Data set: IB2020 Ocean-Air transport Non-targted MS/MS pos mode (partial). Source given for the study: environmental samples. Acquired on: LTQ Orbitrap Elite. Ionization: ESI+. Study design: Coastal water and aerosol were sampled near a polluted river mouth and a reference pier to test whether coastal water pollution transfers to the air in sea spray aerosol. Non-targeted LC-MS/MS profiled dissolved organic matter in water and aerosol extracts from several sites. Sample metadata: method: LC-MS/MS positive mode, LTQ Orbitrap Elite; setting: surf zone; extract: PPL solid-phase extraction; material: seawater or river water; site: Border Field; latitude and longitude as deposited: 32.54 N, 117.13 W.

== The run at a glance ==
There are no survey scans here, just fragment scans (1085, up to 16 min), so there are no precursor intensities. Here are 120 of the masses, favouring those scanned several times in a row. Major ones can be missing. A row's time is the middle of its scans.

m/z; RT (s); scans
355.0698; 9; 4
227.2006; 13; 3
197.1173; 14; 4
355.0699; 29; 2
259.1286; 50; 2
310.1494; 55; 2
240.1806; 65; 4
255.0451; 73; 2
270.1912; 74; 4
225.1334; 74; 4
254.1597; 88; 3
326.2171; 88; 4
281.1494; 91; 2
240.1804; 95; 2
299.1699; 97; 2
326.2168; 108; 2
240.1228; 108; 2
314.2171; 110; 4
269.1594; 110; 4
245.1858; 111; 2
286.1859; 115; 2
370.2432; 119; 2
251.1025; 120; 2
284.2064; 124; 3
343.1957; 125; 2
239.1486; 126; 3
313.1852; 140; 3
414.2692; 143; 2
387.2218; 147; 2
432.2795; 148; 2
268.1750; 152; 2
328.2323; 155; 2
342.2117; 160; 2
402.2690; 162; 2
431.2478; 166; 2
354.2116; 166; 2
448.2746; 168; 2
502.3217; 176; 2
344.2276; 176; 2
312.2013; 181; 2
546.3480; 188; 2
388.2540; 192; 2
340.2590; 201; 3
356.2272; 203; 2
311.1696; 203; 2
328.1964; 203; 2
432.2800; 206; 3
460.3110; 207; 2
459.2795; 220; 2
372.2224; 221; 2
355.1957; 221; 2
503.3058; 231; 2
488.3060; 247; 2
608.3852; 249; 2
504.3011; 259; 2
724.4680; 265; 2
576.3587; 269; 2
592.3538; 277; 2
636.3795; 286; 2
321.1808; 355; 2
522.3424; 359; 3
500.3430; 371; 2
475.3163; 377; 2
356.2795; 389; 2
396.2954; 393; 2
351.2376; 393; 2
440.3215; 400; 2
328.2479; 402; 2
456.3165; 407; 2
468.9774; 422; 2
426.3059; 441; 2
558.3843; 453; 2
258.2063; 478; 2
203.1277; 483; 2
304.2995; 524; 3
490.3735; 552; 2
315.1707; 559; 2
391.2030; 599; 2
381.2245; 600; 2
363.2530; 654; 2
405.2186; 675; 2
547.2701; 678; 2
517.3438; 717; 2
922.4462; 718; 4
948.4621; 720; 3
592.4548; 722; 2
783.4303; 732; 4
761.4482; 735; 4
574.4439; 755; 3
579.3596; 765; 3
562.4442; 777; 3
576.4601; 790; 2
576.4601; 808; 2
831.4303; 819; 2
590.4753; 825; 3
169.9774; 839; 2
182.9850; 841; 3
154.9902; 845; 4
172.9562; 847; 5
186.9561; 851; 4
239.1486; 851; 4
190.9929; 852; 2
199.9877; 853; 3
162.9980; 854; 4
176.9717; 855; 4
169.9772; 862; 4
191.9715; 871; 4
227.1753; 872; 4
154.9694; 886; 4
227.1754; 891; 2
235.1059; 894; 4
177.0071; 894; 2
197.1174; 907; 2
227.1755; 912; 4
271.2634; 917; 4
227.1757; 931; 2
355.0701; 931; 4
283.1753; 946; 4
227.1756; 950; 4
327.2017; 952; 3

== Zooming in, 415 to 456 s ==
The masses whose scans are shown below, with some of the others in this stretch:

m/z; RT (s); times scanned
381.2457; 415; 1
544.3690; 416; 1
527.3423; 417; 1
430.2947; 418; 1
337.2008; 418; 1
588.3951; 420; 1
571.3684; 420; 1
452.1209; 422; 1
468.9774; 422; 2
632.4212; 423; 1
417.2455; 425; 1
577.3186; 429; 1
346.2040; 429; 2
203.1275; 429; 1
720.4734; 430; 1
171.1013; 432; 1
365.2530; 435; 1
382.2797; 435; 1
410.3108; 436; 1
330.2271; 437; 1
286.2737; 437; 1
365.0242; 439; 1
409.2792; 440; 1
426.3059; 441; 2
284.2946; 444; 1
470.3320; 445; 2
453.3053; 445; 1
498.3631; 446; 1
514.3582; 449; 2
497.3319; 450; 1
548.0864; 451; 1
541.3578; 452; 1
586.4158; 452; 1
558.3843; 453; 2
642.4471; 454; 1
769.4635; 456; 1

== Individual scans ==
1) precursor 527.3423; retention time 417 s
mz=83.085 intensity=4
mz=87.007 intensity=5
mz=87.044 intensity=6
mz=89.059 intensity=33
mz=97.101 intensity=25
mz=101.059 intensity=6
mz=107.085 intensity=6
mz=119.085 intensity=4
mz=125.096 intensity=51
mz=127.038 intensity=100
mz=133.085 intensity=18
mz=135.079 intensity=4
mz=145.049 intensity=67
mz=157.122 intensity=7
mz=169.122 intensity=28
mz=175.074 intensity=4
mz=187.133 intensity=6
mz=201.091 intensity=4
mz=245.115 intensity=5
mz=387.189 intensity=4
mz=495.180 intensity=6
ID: Best ion formula, uncertain: C25H51O11+. Another ion of the same compound would help confirm this.
Fragment ions:
- 83.085 C6H11+
- 87.007 C3H3O3+
- 87.044 C4H7O2+
- 89.059 C4H9O2+
- 97.101 C7H13+
- 101.059 C5H9O2+
- 107.085 C8H11+
- 119.085 C9H11+
- 125.096 C8H13O+
- 127.038 C6H7O3+
- 133.085 C6H13O3+
- 135.079 C9H11O+
- 145.049 C6H9O4+
- 157.122 C9H17O2+
- 169.122 C10H17O2+
- 175.074 C11H11O2+
- 201.091 C13H13O2+
- 245.115 C15H17O3+

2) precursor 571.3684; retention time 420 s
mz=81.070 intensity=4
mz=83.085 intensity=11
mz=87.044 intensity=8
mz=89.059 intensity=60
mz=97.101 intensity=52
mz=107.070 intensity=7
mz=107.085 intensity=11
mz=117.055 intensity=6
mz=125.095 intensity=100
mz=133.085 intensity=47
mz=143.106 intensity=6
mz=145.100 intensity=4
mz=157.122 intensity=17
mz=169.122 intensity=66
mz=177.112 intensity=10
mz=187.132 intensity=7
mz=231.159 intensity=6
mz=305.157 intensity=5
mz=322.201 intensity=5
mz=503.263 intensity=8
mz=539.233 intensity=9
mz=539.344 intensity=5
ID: Best ion formula, uncertain: C27H55O12+.
Fragment ions:
- 81.070 C6H9+
- 83.085 C6H11+
- 87.044 C4H7O2+
- 89.059 C4H9O2+
- 97.101 C7H13+
- 107.070 C4H11O3+
- 107.085 C8H11+
- 117.055 C5H9O3+
- 125.095 C8H13O+
- 133.085 C6H13O3+
- 143.106 C8H15O2+
- 145.100 C11H13+
- 157.122 C9H17O2+
- 169.122 C10H17O2+
- 177.112 C8H17O4+
- 187.132 C10H19O3+
- 231.159 C12H23O4+
- 305.157 C14H25O7+

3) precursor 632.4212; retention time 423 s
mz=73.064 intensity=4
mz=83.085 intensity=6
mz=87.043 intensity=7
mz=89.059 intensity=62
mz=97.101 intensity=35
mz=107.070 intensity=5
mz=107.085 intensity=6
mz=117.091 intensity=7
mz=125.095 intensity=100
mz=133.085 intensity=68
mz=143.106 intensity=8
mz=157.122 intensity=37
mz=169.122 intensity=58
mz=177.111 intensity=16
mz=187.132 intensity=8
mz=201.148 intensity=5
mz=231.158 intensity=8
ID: Ion C29H62NO13+, likely [M+NH4]+ of C29H58O13; structure open. Class: Fatty Acyls.
Candidates for C29H58O13 [M+NH4]+, with the chance of each:
- COC(=O)CCCCCCCOCCOCCOCCOCCOCCOCCOCCOCCOCCOCCO (in silico): 16%
- none of these: 84%
Fragment ions:
- 73.064 C4H9O+
- 83.085 C6H11+
- 87.043 C4H7O2+
- 89.059 C4H9O2+
- 97.101 C7H13+
- 107.070 C4H11O3+
- 107.085 C8H11+
- 117.091 C6H13O2+
- 125.095 C8H13O+
- 133.085 C6H13O3+
- 143.106 C8H15O2+
- 157.122 C9H17O2+
- 169.122 C10H17O2+
- 177.111 C8H17O4+
- 187.132 C10H19O3+
- 201.148 C11H21O3+
- 231.158 C12H23O4+

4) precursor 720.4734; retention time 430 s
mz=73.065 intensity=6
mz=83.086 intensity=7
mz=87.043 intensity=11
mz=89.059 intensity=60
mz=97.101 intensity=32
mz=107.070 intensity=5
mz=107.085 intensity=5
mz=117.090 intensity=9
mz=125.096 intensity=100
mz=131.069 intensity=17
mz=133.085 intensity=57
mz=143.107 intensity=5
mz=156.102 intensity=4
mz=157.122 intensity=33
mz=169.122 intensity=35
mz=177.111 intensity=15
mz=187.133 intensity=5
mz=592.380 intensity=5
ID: Candidate ion formulas, none certain: C33H70NO15+, score 0.51. The first would be C33H66O15 as [M+NH4]+. If C33H70NO15+: fragments: 187.133 C10H19O3+, 177.111 C8H17O4+, 169.122 C10H17O2+, 157.122 C9H17O2+, 156.102 C8H14NO2+, 143.107 C8H15O2+, 133.085 C6H13O3+, 131.069 C6H11O3+, 125.096 C8H13O+, 117.090 C6H13O2+, 107.085 C8H11+, 107.070 C4H11O3+, 97.101 C7H13+, 89.059 C4H9O2+, 87.043 C4H7O2+, 83.086 C6H11+, 73.065 C4H9O+. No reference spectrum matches.

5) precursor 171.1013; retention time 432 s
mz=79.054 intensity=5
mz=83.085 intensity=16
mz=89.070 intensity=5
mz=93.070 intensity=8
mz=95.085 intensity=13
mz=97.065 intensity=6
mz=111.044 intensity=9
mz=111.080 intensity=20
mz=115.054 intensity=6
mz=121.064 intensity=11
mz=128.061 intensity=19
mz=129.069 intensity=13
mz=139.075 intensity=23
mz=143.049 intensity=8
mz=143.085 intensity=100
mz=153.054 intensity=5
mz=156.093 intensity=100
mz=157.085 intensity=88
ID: Ion C9H15O3+, likely [M+H]+ of C9H14O3; structure open.

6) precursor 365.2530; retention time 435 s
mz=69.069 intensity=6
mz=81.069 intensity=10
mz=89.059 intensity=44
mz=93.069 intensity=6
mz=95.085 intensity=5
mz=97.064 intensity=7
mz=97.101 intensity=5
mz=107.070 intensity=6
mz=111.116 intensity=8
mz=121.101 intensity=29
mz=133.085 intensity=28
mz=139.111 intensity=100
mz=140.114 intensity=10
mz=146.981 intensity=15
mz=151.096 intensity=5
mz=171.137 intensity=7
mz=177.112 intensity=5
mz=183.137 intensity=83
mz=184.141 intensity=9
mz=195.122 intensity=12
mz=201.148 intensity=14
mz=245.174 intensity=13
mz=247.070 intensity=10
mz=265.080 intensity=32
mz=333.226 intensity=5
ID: Ion C18H37O7+, likely [M+H]+ of C18H36O7; structure open.
Fragment ions:
- 69.069 C5H9+
- 81.069 C6H9+
- 89.059 C4H9O2+
- 93.069 C7H9+
- 95.085 C7H11+
- 97.064 C6H9O+
- 97.101 C7H13+
- 107.070 C4H11O3+
- 111.116 C8H15+
- 121.101 C9H13+
- 133.085 C6H13O3+
- 139.111 C9H15O+
- 151.096 C6H15O4+
- 171.137 C10H19O2+
- 177.112 C8H17O4+
- 183.137 C11H19O2+
- 195.122 C8H19O5+
- 201.148 C11H21O3+
- 245.174 C13H25O4+
- 333.226 C17H33O6+

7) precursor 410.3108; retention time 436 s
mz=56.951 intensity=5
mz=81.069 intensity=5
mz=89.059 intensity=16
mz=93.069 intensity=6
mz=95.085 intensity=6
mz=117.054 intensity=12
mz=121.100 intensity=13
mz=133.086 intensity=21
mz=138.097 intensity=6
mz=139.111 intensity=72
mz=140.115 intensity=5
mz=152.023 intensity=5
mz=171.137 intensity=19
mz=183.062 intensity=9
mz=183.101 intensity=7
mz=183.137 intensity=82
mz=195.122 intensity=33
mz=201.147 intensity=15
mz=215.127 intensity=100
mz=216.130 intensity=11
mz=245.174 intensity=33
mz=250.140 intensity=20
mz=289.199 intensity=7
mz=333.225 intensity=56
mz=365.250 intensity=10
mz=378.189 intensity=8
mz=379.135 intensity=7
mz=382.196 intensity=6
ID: Best ion formula, uncertain: C20H44NO7+. Another ion of the same compound would help confirm this.
Fragment ions:
- 81.069 C6H9+
- 89.059 C4H9O2+
- 93.069 C7H9+
- 95.085 C7H11+
- 117.054 C5H9O3+
- 121.100 C9H13+
- 133.086 C6H13O3+
- 139.111 C9H15O+
- 171.137 C10H19O2+
- 183.101 C10H15O3+
- 183.137 C11H19O2+
- 195.122 C8H19O5+
- 201.147 C11H21O3+
- 215.127 C11H19O4+
- 333.225 C17H33O6+

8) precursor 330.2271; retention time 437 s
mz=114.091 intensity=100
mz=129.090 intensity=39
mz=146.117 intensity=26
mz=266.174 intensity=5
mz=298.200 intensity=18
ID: Ion C17H32NO5+, likely [M+H]+ of C17H31NO5; structure open. Class: Fatty Acyls.
Fragment ions:
- 114.091 C6H12NO+
- 129.090 C7H13O2+
- 146.117 C7H16NO2+
- 266.174 C15H24NO3+
- 298.200 C16H28NO4+

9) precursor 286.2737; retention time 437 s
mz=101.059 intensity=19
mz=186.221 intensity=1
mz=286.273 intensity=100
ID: Composition C17H36NO2+; not identified further.
Fragment ions:
- 101.059 C5H9O2+
- 186.221 C12H28N+
- 286.273 C17H36NO2+ precursor

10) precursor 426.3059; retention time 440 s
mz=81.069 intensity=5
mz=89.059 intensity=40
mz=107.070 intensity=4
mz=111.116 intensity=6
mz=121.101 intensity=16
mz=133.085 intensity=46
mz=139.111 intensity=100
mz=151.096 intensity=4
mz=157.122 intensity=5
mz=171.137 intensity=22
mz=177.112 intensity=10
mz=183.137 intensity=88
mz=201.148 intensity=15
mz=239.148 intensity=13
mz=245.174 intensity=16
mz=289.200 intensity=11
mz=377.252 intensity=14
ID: Ion C20H44NO8+, likely [M+NH4]+ of C20H40O8; structure open.
Candidates for C20H40O8 [M+NH4]+, with the chance of each:
- COC(=O)CCCCCCCCOCCOCCOCCOCCOCCO (in silico): 13%
- none of these: 87%
Fragment ions:
- 81.069 C6H9+
- 89.059 C4H9O2+
- 107.070 C4H11O3+
- 111.116 C8H15+
- 121.101 C9H13+
- 133.085 C6H13O3+
- 139.111 C9H15O+
- 151.096 C6H15O4+
- 157.122 C9H17O2+
- 171.137 C10H19O2+
- 177.112 C8H17O4+
- 183.137 C11H19O2+
- 201.148 C11H21O3+
- 239.148 C10H23O6+
- 377.252 C19H37O7+

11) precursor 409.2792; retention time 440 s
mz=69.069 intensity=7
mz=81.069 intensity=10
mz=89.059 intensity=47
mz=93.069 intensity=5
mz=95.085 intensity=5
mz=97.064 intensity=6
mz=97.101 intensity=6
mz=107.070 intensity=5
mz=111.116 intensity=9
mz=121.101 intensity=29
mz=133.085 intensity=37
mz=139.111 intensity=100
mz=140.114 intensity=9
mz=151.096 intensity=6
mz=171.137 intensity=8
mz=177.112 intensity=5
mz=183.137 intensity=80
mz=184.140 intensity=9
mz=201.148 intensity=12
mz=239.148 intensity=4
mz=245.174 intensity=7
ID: Elutes with scan 10, and the two masses fit one molecule, C20H40O8, as [M+NH4]+ there and [M+H]+ here. So this ion is probably C20H41O8+.
Fragment ions:
- 69.069 C5H9+
- 81.069 C6H9+
- 89.059 C4H9O2+
- 93.069 C7H9+
- 95.085 C7H11+
- 97.064 C6H9O+
- 97.101 C7H13+
- 107.070 C4H11O3+
- 111.116 C8H15+
- 121.101 C9H13+
- 133.085 C6H13O3+
- 139.111 C9H15O+
- 151.096 C6H15O4+
- 171.137 C10H19O2+
- 177.112 C8H17O4+
- 183.137 C11H19O2+
- 201.148 C11H21O3+
- 239.148 C10H23O6+
- 245.174 C13H25O4+

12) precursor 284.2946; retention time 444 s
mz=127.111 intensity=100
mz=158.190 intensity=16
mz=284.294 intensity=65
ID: Composition C18H38NO+; not identified further.
Fragment ions:
- 127.111 C8H15O+
- 158.190 C10H24N+
- 284.294 C18H38NO+ precursor

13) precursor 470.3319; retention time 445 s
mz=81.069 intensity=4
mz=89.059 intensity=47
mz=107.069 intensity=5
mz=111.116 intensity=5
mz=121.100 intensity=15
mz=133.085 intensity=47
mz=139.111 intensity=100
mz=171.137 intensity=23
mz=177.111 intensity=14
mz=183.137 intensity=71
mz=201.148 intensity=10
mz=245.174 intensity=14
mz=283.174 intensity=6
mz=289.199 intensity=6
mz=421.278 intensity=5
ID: Ion C22H48NO9+, likely [M+NH4]+ of C22H44O9; structure open. Class: Fatty Acyls.
Fragment ions:
- 81.069 C6H9+
- 89.059 C4H9O2+
- 107.069 C4H11O3+
- 111.116 C8H15+
- 121.100 C9H13+
- 133.085 C6H13O3+
- 139.111 C9H15O+
- 171.137 C10H19O2+
- 177.111 C8H17O4+
- 183.137 C11H19O2+
- 201.148 C11H21O3+
- 245.174 C13H25O4+
- 283.174 C12H27O7+
- 421.278 C21H41O8+

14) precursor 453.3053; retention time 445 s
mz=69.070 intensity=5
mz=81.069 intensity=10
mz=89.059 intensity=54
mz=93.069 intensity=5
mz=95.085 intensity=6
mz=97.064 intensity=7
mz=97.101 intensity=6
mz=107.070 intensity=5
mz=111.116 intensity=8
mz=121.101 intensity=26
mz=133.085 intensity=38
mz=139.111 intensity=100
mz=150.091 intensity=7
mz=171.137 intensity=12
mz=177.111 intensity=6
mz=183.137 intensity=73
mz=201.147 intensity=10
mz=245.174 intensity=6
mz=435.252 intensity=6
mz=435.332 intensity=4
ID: Elutes with scan 13, and the two masses fit one molecule, C22H44O9, as [M+NH4]+ there and [M+H]+ here. That would make the ion C22H45O9+.
Fragment ions:
- 69.070 C5H9+
- 81.069 C6H9+
- 89.059 C4H9O2+
- 93.069 C7H9+
- 95.085 C7H11+
- 97.064 C6H9O+
- 97.101 C7H13+
- 107.070 C4H11O3+
- 111.116 C8H15+
- 121.101 C9H13+
- 133.085 C6H13O3+
- 139.111 C9H15O+
- 171.137 C10H19O2+
- 177.111 C8H17O4+
- 183.137 C11H19O2+
- 201.147 C11H21O3+
- 245.174 C13H25O4+

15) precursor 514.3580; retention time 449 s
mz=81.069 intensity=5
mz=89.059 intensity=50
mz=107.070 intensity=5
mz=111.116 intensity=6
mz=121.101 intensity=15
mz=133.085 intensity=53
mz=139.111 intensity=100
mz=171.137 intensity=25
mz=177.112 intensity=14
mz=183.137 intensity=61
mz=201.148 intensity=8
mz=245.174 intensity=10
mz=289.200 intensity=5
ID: Ion C24H52NO10+, likely [M+NH4]+ of C24H48O10; structure open. Class: Fatty Acyls.
Candidates for C24H48O10 [M+NH4]+, with the chance of each:
- COC(=O)CCCCCCCCOCCOCCOCCOCCOCCOCCOCCO (in silico): 10%
- none of these: 90%
Fragment ions:
- 81.069 C6H9+
- 89.059 C4H9O2+
- 107.070 C4H11O3+
- 111.116 C8H15+
- 121.101 C9H13+
- 133.085 C6H13O3+
- 139.111 C9H15O+
- 171.137 C10H19O2+
- 177.112 C8H17O4+
- 183.137 C11H19O2+
- 201.148 C11H21O3+
- 245.174 C13H25O4+

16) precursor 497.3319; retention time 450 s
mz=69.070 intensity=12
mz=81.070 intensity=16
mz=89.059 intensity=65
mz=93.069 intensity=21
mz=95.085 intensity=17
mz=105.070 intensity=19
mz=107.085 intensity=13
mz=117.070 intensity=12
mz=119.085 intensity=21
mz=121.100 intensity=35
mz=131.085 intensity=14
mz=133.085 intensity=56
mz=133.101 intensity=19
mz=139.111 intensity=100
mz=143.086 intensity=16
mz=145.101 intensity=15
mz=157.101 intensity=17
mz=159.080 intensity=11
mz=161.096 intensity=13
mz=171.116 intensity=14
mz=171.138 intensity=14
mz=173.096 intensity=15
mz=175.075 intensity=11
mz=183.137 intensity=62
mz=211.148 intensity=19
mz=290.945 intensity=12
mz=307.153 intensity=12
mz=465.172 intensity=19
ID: Elutes with scan 15, and together they fit one molecule, C24H48O10, as [M+NH4]+ there and [M+H]+ here. The ion is then C24H49O10+.
Fragment ions:
- 69.070 C5H9+
- 81.070 C6H9+
- 89.059 C4H9O2+
- 93.069 C7H9+
- 95.085 C7H11+
- 105.070 C8H9+
- 107.085 C8H11+
- 117.070 C9H9+
- 119.085 C9H11+
- 121.100 C9H13+
- 131.085 C10H11+
- 133.085 C6H13O3+
- 133.101 C10H13+
- 139.111 C9H15O+
- 143.086 C11H11+
- 145.101 C11H13+
- 157.101 C12H13+
- 159.080 C11H11O+
- 161.096 C11H13O+
- 171.116 C13H15+
- 173.096 C12H13O+
- 175.075 C11H11O2+
- 183.137 C11H19O2+
- 211.148 C16H19+

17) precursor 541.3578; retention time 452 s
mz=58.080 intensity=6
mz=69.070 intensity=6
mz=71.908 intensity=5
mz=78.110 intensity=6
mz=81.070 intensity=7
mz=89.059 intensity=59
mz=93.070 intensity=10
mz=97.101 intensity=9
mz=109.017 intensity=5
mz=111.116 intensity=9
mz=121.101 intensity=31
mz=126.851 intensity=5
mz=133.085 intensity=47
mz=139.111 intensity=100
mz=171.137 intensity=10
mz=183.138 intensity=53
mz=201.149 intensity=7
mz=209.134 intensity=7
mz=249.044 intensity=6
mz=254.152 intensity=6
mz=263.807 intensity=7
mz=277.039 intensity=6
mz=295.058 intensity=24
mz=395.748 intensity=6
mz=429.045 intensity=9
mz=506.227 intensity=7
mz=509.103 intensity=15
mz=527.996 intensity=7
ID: Ion C26H53O11+, likely [M+H]+ of C26H52O11; structure open.
Candidates for C26H52O11 [M+H]+, with the chance of each:
- COC(=O)CCCCCCCCOCCOCCOCCOCCOCCOCCOCCOCCO (in silico): 13%
- none of these: 87%
Fragment ions:
- 69.070 C5H9+
- 81.070 C6H9+
- 89.059 C4H9O2+
- 93.070 C7H9+
- 97.101 C7H13+
- 111.116 C8H15+
- 121.101 C9H13+
- 133.085 C6H13O3+
- 139.111 C9H15O+
- 171.137 C10H19O2+
- 183.138 C11H19O2+

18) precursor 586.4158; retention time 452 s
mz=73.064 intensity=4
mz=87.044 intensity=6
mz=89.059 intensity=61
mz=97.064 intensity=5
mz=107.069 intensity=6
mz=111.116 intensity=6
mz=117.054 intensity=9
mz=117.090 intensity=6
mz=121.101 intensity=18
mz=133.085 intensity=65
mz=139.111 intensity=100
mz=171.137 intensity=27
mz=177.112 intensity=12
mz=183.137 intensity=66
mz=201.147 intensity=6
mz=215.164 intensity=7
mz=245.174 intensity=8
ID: Ion C28H60NO11+, likely [M+NH4]+ of C28H56O11; structure open. Class: Fatty Acyls. A better scan would help confirm this.
Fragment ions:
- 73.064 C4H9O+
- 87.044 C4H7O2+
- 89.059 C4H9O2+
- 97.064 C6H9O+
- 107.069 C4H11O3+
- 111.116 C8H15+
- 117.054 C5H9O3+
- 117.090 C6H13O2+
- 121.101 C9H13+
- 133.085 C6H13O3+
- 139.111 C9H15O+
- 171.137 C10H19O2+
- 177.112 C8H17O4+
- 183.137 C11H19O2+
- 201.147 C11H21O3+
- 215.164 C12H23O3+
- 245.174 C13H25O4+

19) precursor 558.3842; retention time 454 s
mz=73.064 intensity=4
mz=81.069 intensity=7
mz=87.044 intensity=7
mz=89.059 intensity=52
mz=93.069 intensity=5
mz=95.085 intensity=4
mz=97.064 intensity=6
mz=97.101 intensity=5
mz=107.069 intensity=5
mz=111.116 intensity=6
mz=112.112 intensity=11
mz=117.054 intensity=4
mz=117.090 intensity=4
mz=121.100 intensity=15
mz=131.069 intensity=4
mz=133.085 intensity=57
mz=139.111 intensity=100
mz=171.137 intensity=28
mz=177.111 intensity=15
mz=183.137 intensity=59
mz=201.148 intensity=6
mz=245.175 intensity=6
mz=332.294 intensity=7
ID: Elutes with scan 17, and together they fit one molecule, C26H52O11, as [M+H]+ there and [M+NH4]+ here. That would make the ion C26H56NO11+.
Candidates for C26H52O11 [M+NH4]+, with the chance of each:
- COC(=O)CCCCCCCCOCCOCCOCCOCCOCCOCCOCCOCCO (in silico): 14%
- none of these: 86%
Fragment ions:
- 73.064 C4H9O+
- 81.069 C6H9+
- 87.044 C4H7O2+
- 89.059 C4H9O2+
- 93.069 C7H9+
- 95.085 C7H11+
- 97.064 C6H9O+
- 97.101 C7H13+
- 107.069 C4H11O3+
- 111.116 C8H15+
- 117.054 C5H9O3+
- 117.090 C6H13O2+
- 121.100 C9H13+
- 131.069 C6H11O3+
- 133.085 C6H13O3+
- 139.111 C9H15O+
- 171.137 C10H19O2+
- 177.111 C8H17O4+
- 183.137 C11H19O2+
- 201.148 C11H21O3+

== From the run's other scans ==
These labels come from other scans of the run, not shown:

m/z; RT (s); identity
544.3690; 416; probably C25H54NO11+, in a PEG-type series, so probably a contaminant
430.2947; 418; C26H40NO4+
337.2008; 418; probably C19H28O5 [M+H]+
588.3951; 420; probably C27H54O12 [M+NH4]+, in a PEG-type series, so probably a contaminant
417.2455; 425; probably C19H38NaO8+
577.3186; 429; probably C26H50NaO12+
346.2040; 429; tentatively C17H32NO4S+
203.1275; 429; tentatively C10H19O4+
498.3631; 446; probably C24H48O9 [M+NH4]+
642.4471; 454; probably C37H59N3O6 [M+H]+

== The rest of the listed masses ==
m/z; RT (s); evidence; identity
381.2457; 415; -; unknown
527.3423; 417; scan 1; tentatively C25H51O11+
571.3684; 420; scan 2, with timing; probably [M+H]+ of the molecule that gives 588.3951 (C27H54O12), in a PEG-type series, so probably a contaminant
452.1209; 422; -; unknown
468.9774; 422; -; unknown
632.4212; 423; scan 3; probably C29H58O13 [M+NH4]+, in a PEG-type series, so probably a contaminant
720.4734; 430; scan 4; unknown
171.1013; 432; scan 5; probably C9H14O3 [M+H]+
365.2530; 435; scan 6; probably C18H36O7 [M+H]+, in a PEG-type series, so probably a contaminant
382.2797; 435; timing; probably [M+NH4]+ of the molecule that gives 365.2530 (C18H36O7), in a PEG-type series, so probably a contaminant
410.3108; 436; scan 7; tentatively C20H44NO7+
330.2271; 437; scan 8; probably C17H31NO5 [M+H]+
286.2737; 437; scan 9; C17H36NO2+
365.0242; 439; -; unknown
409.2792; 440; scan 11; probably C20H40O8 [M+H]+, in a PEG-type series, so probably a contaminant
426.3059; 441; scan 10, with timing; probably [M+NH4]+ of the molecule that gives 409.2792 (C20H40O8), in a PEG-type series, so probably a contaminant
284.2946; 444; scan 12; C18H38NO+
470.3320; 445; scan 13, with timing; probably [M+NH4]+ of the molecule that gives 453.3053 (C22H44O9), in a PEG-type series, so probably a contaminant
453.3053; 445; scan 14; probably C22H44O9 [M+H]+, in a PEG-type series, so probably a contaminant
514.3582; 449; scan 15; probably C24H48O10 [M+NH4]+, in a PEG-type series, so probably a contaminant
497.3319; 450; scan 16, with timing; probably [M+H]+ of the molecule that gives 514.3582 (C24H48O10), in a PEG-type series, so probably a contaminant
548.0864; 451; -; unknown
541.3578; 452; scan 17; probably C26H52O11 [M+H]+, in a PEG-type series, so probably a contaminant
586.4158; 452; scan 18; probably C28H56O11 [M+NH4]+
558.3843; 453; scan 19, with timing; probably [M+NH4]+ of the molecule that gives 541.3578 (C26H52O11), in a PEG-type series, so probably a contaminant
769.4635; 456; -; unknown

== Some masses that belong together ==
- At 420 s, 2 masses probably come from one molecule, C27H54O12, in a PEG-type series, so probably a contaminant: 588.3951 [M+NH4]+ and 571.3684 [M+H]+.
- At 435 s, 2 masses probably come from one molecule, C18H36O7, in a PEG-type series, so probably a contaminant: 365.2530 [M+H]+ and 382.2797 [M+NH4]+.
- At 440 s, 2 masses probably come from one molecule, C20H40O8, in a PEG-type series, so probably a contaminant: 409.2792 [M+H]+ and 426.3059 [M+NH4]+.
- At 445 s, 2 masses probably come from one molecule, C22H44O9, in a PEG-type series, so probably a contaminant: 453.3053 [M+H]+ and 470.3320 [M+NH4]+.
- At 449 s, 2 masses probably come from one molecule, C24H48O10, in a PEG-type series, so probably a contaminant: 514.3582 [M+NH4]+ and 497.3319 [M+H]+.
- At 452 s, 2 masses probably come from one molecule, C26H52O11, in a PEG-type series, so probably a contaminant: 541.3578 [M+H]+ and 558.3843 [M+NH4]+.